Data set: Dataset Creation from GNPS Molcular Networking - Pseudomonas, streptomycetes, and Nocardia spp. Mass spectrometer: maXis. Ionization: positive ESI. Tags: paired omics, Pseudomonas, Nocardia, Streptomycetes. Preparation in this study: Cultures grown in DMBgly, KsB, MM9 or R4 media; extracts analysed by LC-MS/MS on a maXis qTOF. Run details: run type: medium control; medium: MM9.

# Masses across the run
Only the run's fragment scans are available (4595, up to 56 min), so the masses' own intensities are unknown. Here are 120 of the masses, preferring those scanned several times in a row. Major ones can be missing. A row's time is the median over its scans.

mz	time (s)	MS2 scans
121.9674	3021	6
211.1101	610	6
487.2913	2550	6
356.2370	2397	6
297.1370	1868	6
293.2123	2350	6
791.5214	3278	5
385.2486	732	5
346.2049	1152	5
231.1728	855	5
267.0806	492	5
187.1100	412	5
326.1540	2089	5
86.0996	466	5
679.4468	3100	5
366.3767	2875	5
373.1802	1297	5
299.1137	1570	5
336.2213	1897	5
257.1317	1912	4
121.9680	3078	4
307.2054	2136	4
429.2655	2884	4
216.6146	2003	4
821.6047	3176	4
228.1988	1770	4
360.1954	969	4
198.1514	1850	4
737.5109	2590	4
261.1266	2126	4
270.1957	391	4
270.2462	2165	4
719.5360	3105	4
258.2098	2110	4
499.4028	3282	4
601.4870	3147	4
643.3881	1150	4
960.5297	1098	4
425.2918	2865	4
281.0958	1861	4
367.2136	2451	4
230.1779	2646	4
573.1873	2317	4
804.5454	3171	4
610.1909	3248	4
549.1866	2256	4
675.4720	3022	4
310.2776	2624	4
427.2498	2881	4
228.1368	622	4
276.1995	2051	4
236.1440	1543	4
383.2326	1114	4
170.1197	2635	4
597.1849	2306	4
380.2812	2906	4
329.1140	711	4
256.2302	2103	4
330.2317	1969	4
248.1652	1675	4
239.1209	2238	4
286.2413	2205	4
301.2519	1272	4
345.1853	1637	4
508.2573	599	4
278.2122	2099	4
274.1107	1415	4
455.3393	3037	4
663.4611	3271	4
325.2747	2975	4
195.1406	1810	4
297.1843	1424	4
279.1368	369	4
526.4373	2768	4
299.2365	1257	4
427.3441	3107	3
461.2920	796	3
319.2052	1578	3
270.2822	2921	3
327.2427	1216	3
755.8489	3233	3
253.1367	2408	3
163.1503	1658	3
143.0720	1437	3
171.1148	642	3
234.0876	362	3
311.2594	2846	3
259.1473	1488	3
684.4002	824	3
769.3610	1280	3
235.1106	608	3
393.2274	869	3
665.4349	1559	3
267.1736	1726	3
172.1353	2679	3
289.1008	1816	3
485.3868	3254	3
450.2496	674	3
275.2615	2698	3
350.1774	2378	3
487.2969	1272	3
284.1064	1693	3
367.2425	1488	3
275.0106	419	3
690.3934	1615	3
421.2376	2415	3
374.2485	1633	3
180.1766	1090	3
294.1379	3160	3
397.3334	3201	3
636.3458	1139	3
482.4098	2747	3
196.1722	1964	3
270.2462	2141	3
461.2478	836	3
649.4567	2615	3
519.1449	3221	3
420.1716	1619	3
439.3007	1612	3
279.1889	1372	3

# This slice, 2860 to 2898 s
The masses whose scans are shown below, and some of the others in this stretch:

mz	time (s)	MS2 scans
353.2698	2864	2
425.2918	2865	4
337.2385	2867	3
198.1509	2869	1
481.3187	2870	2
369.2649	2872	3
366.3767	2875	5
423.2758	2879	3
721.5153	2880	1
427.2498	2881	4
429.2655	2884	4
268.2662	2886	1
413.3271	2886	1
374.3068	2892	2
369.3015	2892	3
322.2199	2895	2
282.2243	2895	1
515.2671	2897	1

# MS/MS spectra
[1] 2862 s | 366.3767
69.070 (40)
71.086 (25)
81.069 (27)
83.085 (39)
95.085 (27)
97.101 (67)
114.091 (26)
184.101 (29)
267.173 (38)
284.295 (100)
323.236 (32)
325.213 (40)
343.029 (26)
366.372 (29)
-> Ion formula C24H48NO+; adduct and structure open. Confidence 0.95.
Assigned peaks: 69.070 C5H9+; 71.086 C5H11+; 81.069 C6H9+; 83.085 C6H11+; 95.085 C7H11+; 97.101 C7H13+; 114.091 C6H12NO+; 284.295 C18H38NO+; 366.372 C24H48NO+ precursor

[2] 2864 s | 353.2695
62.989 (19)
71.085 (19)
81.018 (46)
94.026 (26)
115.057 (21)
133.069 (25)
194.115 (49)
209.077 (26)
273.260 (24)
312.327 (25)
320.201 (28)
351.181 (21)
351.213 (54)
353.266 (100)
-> No confident match or formula.

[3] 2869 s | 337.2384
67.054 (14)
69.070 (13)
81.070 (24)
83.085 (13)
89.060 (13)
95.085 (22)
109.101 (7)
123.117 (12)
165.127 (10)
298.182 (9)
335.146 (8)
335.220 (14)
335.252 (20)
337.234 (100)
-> Tentative composition C18H34NaO4+. The call may need more than this one scan. Confidence 0.59.
Assigned peaks: 67.054 C5H7+; 69.070 C5H9+; 81.070 C6H9+; 83.085 C6H11+; 95.085 C7H11+; 109.101 C8H13+; 123.117 C9H15+; 165.127 C11H17O+; 337.234 C18H34NaO4+ precursor

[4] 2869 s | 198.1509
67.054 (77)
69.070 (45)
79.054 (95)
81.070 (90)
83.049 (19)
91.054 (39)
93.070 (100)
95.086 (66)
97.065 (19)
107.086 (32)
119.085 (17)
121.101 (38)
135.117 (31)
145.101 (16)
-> Ion formula C11H20NO2+; adduct and structure open. Confidence 0.99.
Assigned peaks: 67.054 C5H7+; 69.070 C5H9+; 79.054 C6H7+; 81.070 C6H9+; 83.049 C5H7O+; 91.054 C7H7+; 93.070 C7H9+; 95.086 C7H11+; 97.065 C6H9O+; 107.086 C8H11+; 119.085 C9H11+; 121.101 C9H13+; 135.117 C10H15+; 145.101 C11H13+

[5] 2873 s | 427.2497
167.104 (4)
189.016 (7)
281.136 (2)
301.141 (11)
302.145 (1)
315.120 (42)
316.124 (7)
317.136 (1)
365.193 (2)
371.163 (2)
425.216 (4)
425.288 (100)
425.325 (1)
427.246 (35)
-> Tentative composition C24H36NaO5+.

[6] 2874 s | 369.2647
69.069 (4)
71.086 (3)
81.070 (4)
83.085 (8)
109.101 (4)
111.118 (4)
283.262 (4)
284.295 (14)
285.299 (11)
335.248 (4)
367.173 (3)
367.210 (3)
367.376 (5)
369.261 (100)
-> Neutral losses: C3H2O3 to 283.262. Low-mass fragments fit 109.101 C8H13+, 83.085 C6H11+, 81.070 C6H9+, 71.086 C5H11+.

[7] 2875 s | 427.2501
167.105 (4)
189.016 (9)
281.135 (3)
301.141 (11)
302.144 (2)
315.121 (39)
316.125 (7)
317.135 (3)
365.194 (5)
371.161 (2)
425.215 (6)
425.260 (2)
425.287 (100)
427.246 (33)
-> Tentative composition C24H36NaO5+.

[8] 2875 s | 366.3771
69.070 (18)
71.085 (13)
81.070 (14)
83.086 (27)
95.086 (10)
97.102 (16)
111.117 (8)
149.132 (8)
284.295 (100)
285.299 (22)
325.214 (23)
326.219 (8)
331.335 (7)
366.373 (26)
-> C24H48NO+; most likely C24H47NO as [M+H]+. No structure assigned. Confidence 0.79.
Assigned peaks: 69.070 C5H9+; 71.085 C5H11+; 81.070 C6H9+; 83.086 C6H11+; 95.086 C7H11+; 97.102 C7H13+; 111.117 C8H15+; 149.132 C11H17+; 284.295 C18H38NO+; 331.335 C24H43+; 366.373 C24H48NO+ precursor

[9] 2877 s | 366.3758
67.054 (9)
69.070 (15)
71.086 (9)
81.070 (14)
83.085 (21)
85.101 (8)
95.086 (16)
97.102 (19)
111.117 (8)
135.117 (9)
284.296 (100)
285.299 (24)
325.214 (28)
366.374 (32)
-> Tentatively the lipid FA 24:1 amide (C24H47NO, [M+H]+). This scan alone may not settle the call. Confidence 0.65.
Assigned peaks: 67.054 C5H7+; 69.070 C5H9+; 71.086 C5H11+; 81.070 C6H9+; 83.085 C6H11+; 85.101 C6H13+; 95.086 C7H11+; 97.102 C7H13+; 111.117 C8H15+; 135.117 C10H15+; 284.296 C18H38NO+; 366.374 C24H48NO+ precursor

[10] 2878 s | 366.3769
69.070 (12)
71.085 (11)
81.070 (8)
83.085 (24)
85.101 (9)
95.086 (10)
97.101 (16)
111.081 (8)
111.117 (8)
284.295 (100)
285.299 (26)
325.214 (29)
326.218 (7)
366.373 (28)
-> Likely the lipid FA 24:1 amide (C24H47NO, [M+H]+). Confidence 0.74.
Assigned peaks: 69.070 C5H9+; 71.085 C5H11+; 81.070 C6H9+; 83.085 C6H11+; 85.101 C6H13+; 95.086 C7H11+; 97.101 C7H13+; 111.081 C7H11O+; 111.117 C8H15+; 284.295 C18H38NO+; 366.373 C24H48NO+ precursor

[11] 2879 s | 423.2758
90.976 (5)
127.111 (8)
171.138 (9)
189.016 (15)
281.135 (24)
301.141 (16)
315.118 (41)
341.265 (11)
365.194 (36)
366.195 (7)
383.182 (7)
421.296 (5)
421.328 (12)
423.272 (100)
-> Tentative composition C22H40NaO6+. Confidence 0.59.
Assigned peaks: 127.111 C8H15O+; 171.138 C10H19O2+; 281.135 C13H22NaO5+; 341.265 C18H38NaO4+; 365.194 C18H30NaO6+; 423.272 C22H40NaO6+ precursor

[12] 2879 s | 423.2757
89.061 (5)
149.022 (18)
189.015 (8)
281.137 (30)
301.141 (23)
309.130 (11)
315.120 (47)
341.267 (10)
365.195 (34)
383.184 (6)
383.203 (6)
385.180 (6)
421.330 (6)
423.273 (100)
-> Ion formula C22H40NaO6+; adduct and structure open.

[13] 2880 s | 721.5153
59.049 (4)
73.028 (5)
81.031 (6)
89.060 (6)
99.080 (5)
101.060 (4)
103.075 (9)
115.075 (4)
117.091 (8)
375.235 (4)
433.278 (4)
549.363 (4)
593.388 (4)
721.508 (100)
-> Tentative composition C36H74NaO12+. Confidence 0.63.
Assigned peaks: 59.049 C3H7O+; 73.028 C3H5O2+; 81.031 C3H6NaO+; 89.060 C4H9O2+; 99.080 C6H11O+; 101.060 C5H9O2+; 103.075 C5H11O2+; 115.075 C6H11O2+; 117.091 C6H13O2+; 375.235 C17H36NaO7+; 433.278 C20H42NaO8+; 549.363 C26H54NaO10+; 593.388 C28H58NaO11+; 721.508 C36H74NaO12+ precursor

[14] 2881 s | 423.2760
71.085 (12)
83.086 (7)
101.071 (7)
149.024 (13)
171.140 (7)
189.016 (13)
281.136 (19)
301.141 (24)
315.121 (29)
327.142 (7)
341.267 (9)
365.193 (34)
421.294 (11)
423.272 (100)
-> Tentative composition C22H40NaO6+.
Assigned peaks: 71.085 C5H11+; 83.086 C6H11+; 149.024 C8H5O3+; 281.136 C13H22NaO5+; 341.267 C18H38NaO4+; 365.193 C18H30NaO6+; 423.272 C22H40NaO6+ precursor

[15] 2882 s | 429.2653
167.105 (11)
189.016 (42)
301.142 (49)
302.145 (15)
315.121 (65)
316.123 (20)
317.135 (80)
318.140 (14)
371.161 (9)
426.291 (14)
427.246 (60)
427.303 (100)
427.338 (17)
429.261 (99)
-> C24H38NaO5+; most likely C24H38O5 as [M+Na]+. No structure assigned. Confidence 0.97. Class: Benzene and substituted derivatives.
Assigned peaks: 167.105 C8H16NaO2+; 189.016 C8H6NaO4+; 301.142 C16H22NaO4+; 315.121 C16H20NaO5+; 317.135 C16H22NaO5+; 429.261 C24H38NaO5+ precursor

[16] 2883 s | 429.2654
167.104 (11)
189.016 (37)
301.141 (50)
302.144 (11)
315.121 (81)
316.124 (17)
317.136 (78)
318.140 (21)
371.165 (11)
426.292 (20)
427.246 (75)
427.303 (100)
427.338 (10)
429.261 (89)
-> C24H38NaO5+; most likely C24H38O5 as [M+Na]+. No structure assigned. Confidence 0.97. Class: Benzene and substituted derivatives.
Assigned peaks: 167.104 C8H16NaO2+; 189.016 C8H6NaO4+; 301.141 C16H22NaO4+; 315.121 C16H20NaO5+; 317.136 C16H22NaO5+; 429.261 C24H38NaO5+ precursor

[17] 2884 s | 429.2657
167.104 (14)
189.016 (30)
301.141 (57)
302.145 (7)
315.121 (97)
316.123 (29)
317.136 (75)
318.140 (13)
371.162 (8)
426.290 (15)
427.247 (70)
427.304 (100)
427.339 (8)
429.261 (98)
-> C24H38NaO5+; most likely C24H38O5 as [M+Na]+. No structure assigned. Confidence 0.97. Class: Benzene and substituted derivatives.
Assigned peaks: 167.104 C8H16NaO2+; 189.016 C8H6NaO4+; 301.141 C16H22NaO4+; 315.121 C16H20NaO5+; 317.136 C16H22NaO5+; 429.261 C24H38NaO5+ precursor

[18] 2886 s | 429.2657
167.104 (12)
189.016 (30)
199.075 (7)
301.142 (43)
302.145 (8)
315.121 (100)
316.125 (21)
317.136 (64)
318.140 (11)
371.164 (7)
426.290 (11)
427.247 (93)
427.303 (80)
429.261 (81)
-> C24H38NaO5+; most likely C24H38O5 as [M+Na]+. No structure assigned. Confidence 0.98. Class: Benzene and substituted derivatives.
Assigned peaks: 167.104 C8H16NaO2+; 189.016 C8H6NaO4+; 199.075 C13H11O2+; 301.142 C16H22NaO4+; 315.121 C16H20NaO5+; 317.136 C16H22NaO5+; 429.261 C24H38NaO5+ precursor

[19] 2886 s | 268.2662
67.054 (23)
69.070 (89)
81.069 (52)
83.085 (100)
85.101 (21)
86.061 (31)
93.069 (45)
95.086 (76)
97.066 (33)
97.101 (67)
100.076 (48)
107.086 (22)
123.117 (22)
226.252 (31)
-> Tentatively the lipid FA 17:1 amide (C17H33NO, [M+H]+). Confidence 0.51.
Assigned peaks: 67.054 C5H7+; 69.070 C5H9+; 81.069 C6H9+; 83.085 C6H11+; 85.101 C6H13+; 86.061 C4H8NO+; 93.069 C7H9+; 95.086 C7H11+; 97.066 C6H9O+; 97.101 C7H13+; 100.076 C5H10NO+; 107.086 C8H11+; 123.117 C9H15+

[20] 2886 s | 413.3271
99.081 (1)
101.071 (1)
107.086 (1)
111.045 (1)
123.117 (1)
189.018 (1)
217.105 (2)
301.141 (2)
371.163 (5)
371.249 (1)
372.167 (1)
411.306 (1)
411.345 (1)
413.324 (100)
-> Low-mass fragments fit 123.117 C9H15+, 111.045 C6H7O2+, 107.086 C8H11+, 101.071 C4H9N2O+, 99.081 C6H11O+.

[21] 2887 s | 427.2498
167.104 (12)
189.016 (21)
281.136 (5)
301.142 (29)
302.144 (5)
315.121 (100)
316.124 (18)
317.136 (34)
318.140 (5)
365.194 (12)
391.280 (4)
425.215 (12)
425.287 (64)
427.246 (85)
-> Tentative composition C24H36NaO5+. Confidence 0.66.
Assigned peaks: 167.104 C8H16NaO2+; 189.016 C8H6NaO4+; 281.136 C13H22NaO5+; 301.142 C16H22NaO4+; 315.121 C16H20NaO5+; 317.136 C16H22NaO5+; 427.246 C24H36NaO5+ precursor
Possible structures for C24H36O5 [M+Na]+ (probability): 2-O-octanoyl 1-O-octyl benzene-1,2-dicarboxylate, CCCCCCCCOC(=O)c1ccccc1C(=O)OC(=O)CCCCCCC, p=0.15; CCCCC(CC)COC(=O)c1ccccc1C(=O)OCC(CC)CCC(C)=O (in silico), p=0.09; none of these, p=0.76

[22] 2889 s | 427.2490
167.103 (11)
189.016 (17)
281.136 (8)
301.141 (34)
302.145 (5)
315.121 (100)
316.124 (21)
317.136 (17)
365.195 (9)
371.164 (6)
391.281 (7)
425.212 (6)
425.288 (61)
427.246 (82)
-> Tentative composition C24H36NaO5+. Confidence 0.66.
Assigned peaks: 189.016 C8H6NaO4+; 281.136 C13H22NaO5+; 301.141 C16H22NaO4+; 315.121 C16H20NaO5+; 317.136 C16H22NaO5+; 427.246 C24H36NaO5+ precursor
Possible structures for C24H36O5 [M+Na]+ (probability): 2-O-octanoyl 1-O-octyl benzene-1,2-dicarboxylate, CCCCCCCCOC(=O)c1ccccc1C(=O)OC(=O)CCCCCCC, p=0.15; CCCCC(CC)COC(=O)c1ccccc1C(=O)OCC(CC)CCC(C)=O (in silico), p=0.09; none of these, p=0.76

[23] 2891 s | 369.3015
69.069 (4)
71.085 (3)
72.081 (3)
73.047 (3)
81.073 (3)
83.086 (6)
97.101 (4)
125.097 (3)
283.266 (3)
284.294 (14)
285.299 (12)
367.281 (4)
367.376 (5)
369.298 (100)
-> Low-mass fragments fit 97.101 C7H13+, 83.086 C6H11+, 72.081 C4H10N+, 71.085 C5H11+, 69.069 C5H9+.

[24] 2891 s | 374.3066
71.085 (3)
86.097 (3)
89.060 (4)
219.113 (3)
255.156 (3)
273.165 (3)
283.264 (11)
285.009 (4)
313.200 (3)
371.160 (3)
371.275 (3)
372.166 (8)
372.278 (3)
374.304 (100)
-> Low-mass fragments fit 89.060 C4H9O2+, 86.097 C5H12N+, 71.085 C5H11+. Commonly read as 89.060 (polyethylene glycol unit), 86.097 (leucine or isoleucine immonium), though other structures fit.

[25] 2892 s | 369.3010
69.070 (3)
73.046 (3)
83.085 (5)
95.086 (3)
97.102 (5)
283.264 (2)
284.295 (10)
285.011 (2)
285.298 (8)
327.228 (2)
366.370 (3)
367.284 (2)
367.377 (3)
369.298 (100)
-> Low-mass fragments fit 97.102 C7H13+, 95.086 C7H11+, 83.085 C6H11+, 69.070 C5H9+.

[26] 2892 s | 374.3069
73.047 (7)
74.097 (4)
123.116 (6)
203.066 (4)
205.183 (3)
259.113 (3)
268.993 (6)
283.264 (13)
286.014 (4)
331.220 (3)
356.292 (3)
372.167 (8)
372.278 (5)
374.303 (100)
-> Neutral losses: H2O to 356.292. Low-mass fragments fit 74.097 C4H12N+.

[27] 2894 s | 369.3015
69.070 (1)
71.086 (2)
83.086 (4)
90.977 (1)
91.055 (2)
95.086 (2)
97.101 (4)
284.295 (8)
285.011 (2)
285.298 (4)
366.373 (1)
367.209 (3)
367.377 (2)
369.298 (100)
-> Low-mass fragments fit 97.101 C7H13+, 95.086 C7H11+, 91.055 C7H7+, 83.086 C6H11+, 71.086 C5H11+, 69.070 C5H9+. Commonly read as 91.055 (benzyl or tropylium), though other structures fit.

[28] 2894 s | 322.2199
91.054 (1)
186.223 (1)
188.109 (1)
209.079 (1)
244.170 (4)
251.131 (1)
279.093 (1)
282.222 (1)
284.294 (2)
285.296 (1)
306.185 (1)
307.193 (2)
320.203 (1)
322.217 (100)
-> [M+H]+ of C22H27NO; best candidate, uncertain: 2-benzyl-5,7-ditert-butyl-1,3-benzoxazole, CC(C)(C)c1cc(C(C)(C)C)c2oc(Cc3ccccc3)nc2c1. Confidence 0.55.
Assigned peaks: 91.054 C7H7+; 244.170 C16H22NO+; 251.131 C17H17NO+•; 306.185 C21H24NO+; 307.193 C21H25NO+•; 322.217 C22H28NO+ precursor
Possible structures for C22H27NO [M+H]+ (probability): 2-benzyl-5,7-ditert-butyl-1,3-benzoxazole, CC(C)(C)c1cc(C(C)(C)C)c2oc(Cc3ccccc3)nc2c1, p=0.55; none of these, p=0.45

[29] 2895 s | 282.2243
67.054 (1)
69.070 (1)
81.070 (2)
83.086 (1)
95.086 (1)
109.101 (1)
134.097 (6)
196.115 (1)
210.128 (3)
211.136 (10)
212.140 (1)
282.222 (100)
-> Ion formula C20H28N+; adduct and structure open. Confidence 1.00.
Assigned peaks: 67.054 C5H7+; 69.070 C5H9+; 81.070 C6H9+; 83.086 C6H11+; 95.086 C7H11+; 109.101 C8H13+; 134.097 C9H12N+; 210.128 C15H16N+; 211.136 C15H17N+•; 282.222 C20H28N+ precursor

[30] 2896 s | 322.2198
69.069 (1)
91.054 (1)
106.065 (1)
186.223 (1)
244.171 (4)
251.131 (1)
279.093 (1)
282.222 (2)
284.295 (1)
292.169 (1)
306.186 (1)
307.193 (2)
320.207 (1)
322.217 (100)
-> [M+H]+ of C22H27NO; best candidate, uncertain: 2-benzyl-5,7-ditert-butyl-1,3-benzoxazole, CC(C)(C)c1cc(C(C)(C)C)c2oc(Cc3ccccc3)nc2c1. Confidence 0.55.
Assigned peaks: 91.054 C7H7+; 106.065 C7H8N+; 244.171 C16H22NO+; 251.131 C17H17NO+•; 292.169 C20H22NO+; 306.186 C21H24NO+; 307.193 C21H25NO+•; 322.217 C22H28NO+ precursor
Possible structures for C22H27NO [M+H]+ (probability): 2-benzyl-5,7-ditert-butyl-1,3-benzoxazole, CC(C)(C)c1cc(C(C)(C)C)c2oc(Cc3ccccc3)nc2c1, p=0.55; none of these, p=0.45

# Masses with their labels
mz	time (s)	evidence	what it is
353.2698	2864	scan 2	unknown
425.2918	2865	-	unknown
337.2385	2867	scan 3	tentatively C18H34NaO4+
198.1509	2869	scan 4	C11H20NO2+
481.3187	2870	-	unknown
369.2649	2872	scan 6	unknown
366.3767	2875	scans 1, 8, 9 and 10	likely FA 24:1 amide, C24H47NO [M+H]+, usually a lab contaminant
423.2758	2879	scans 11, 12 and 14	tentatively C22H40NaO6+
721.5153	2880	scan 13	tentatively C36H74NaO12+
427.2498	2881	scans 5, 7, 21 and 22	tentatively C24H36NaO5+
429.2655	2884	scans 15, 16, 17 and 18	probably C24H38O5 [M+Na]+
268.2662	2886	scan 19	tentatively FA 17:1 amide, C17H33NO [M+H]+
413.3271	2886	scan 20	unknown
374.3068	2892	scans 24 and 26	unknown
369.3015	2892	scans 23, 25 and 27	unknown
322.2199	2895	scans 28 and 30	tentatively 2-benzyl-5,7-ditert-butyl-1,3-benzoxazole, C22H27NO [M+H]+
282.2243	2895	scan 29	C20H28N+
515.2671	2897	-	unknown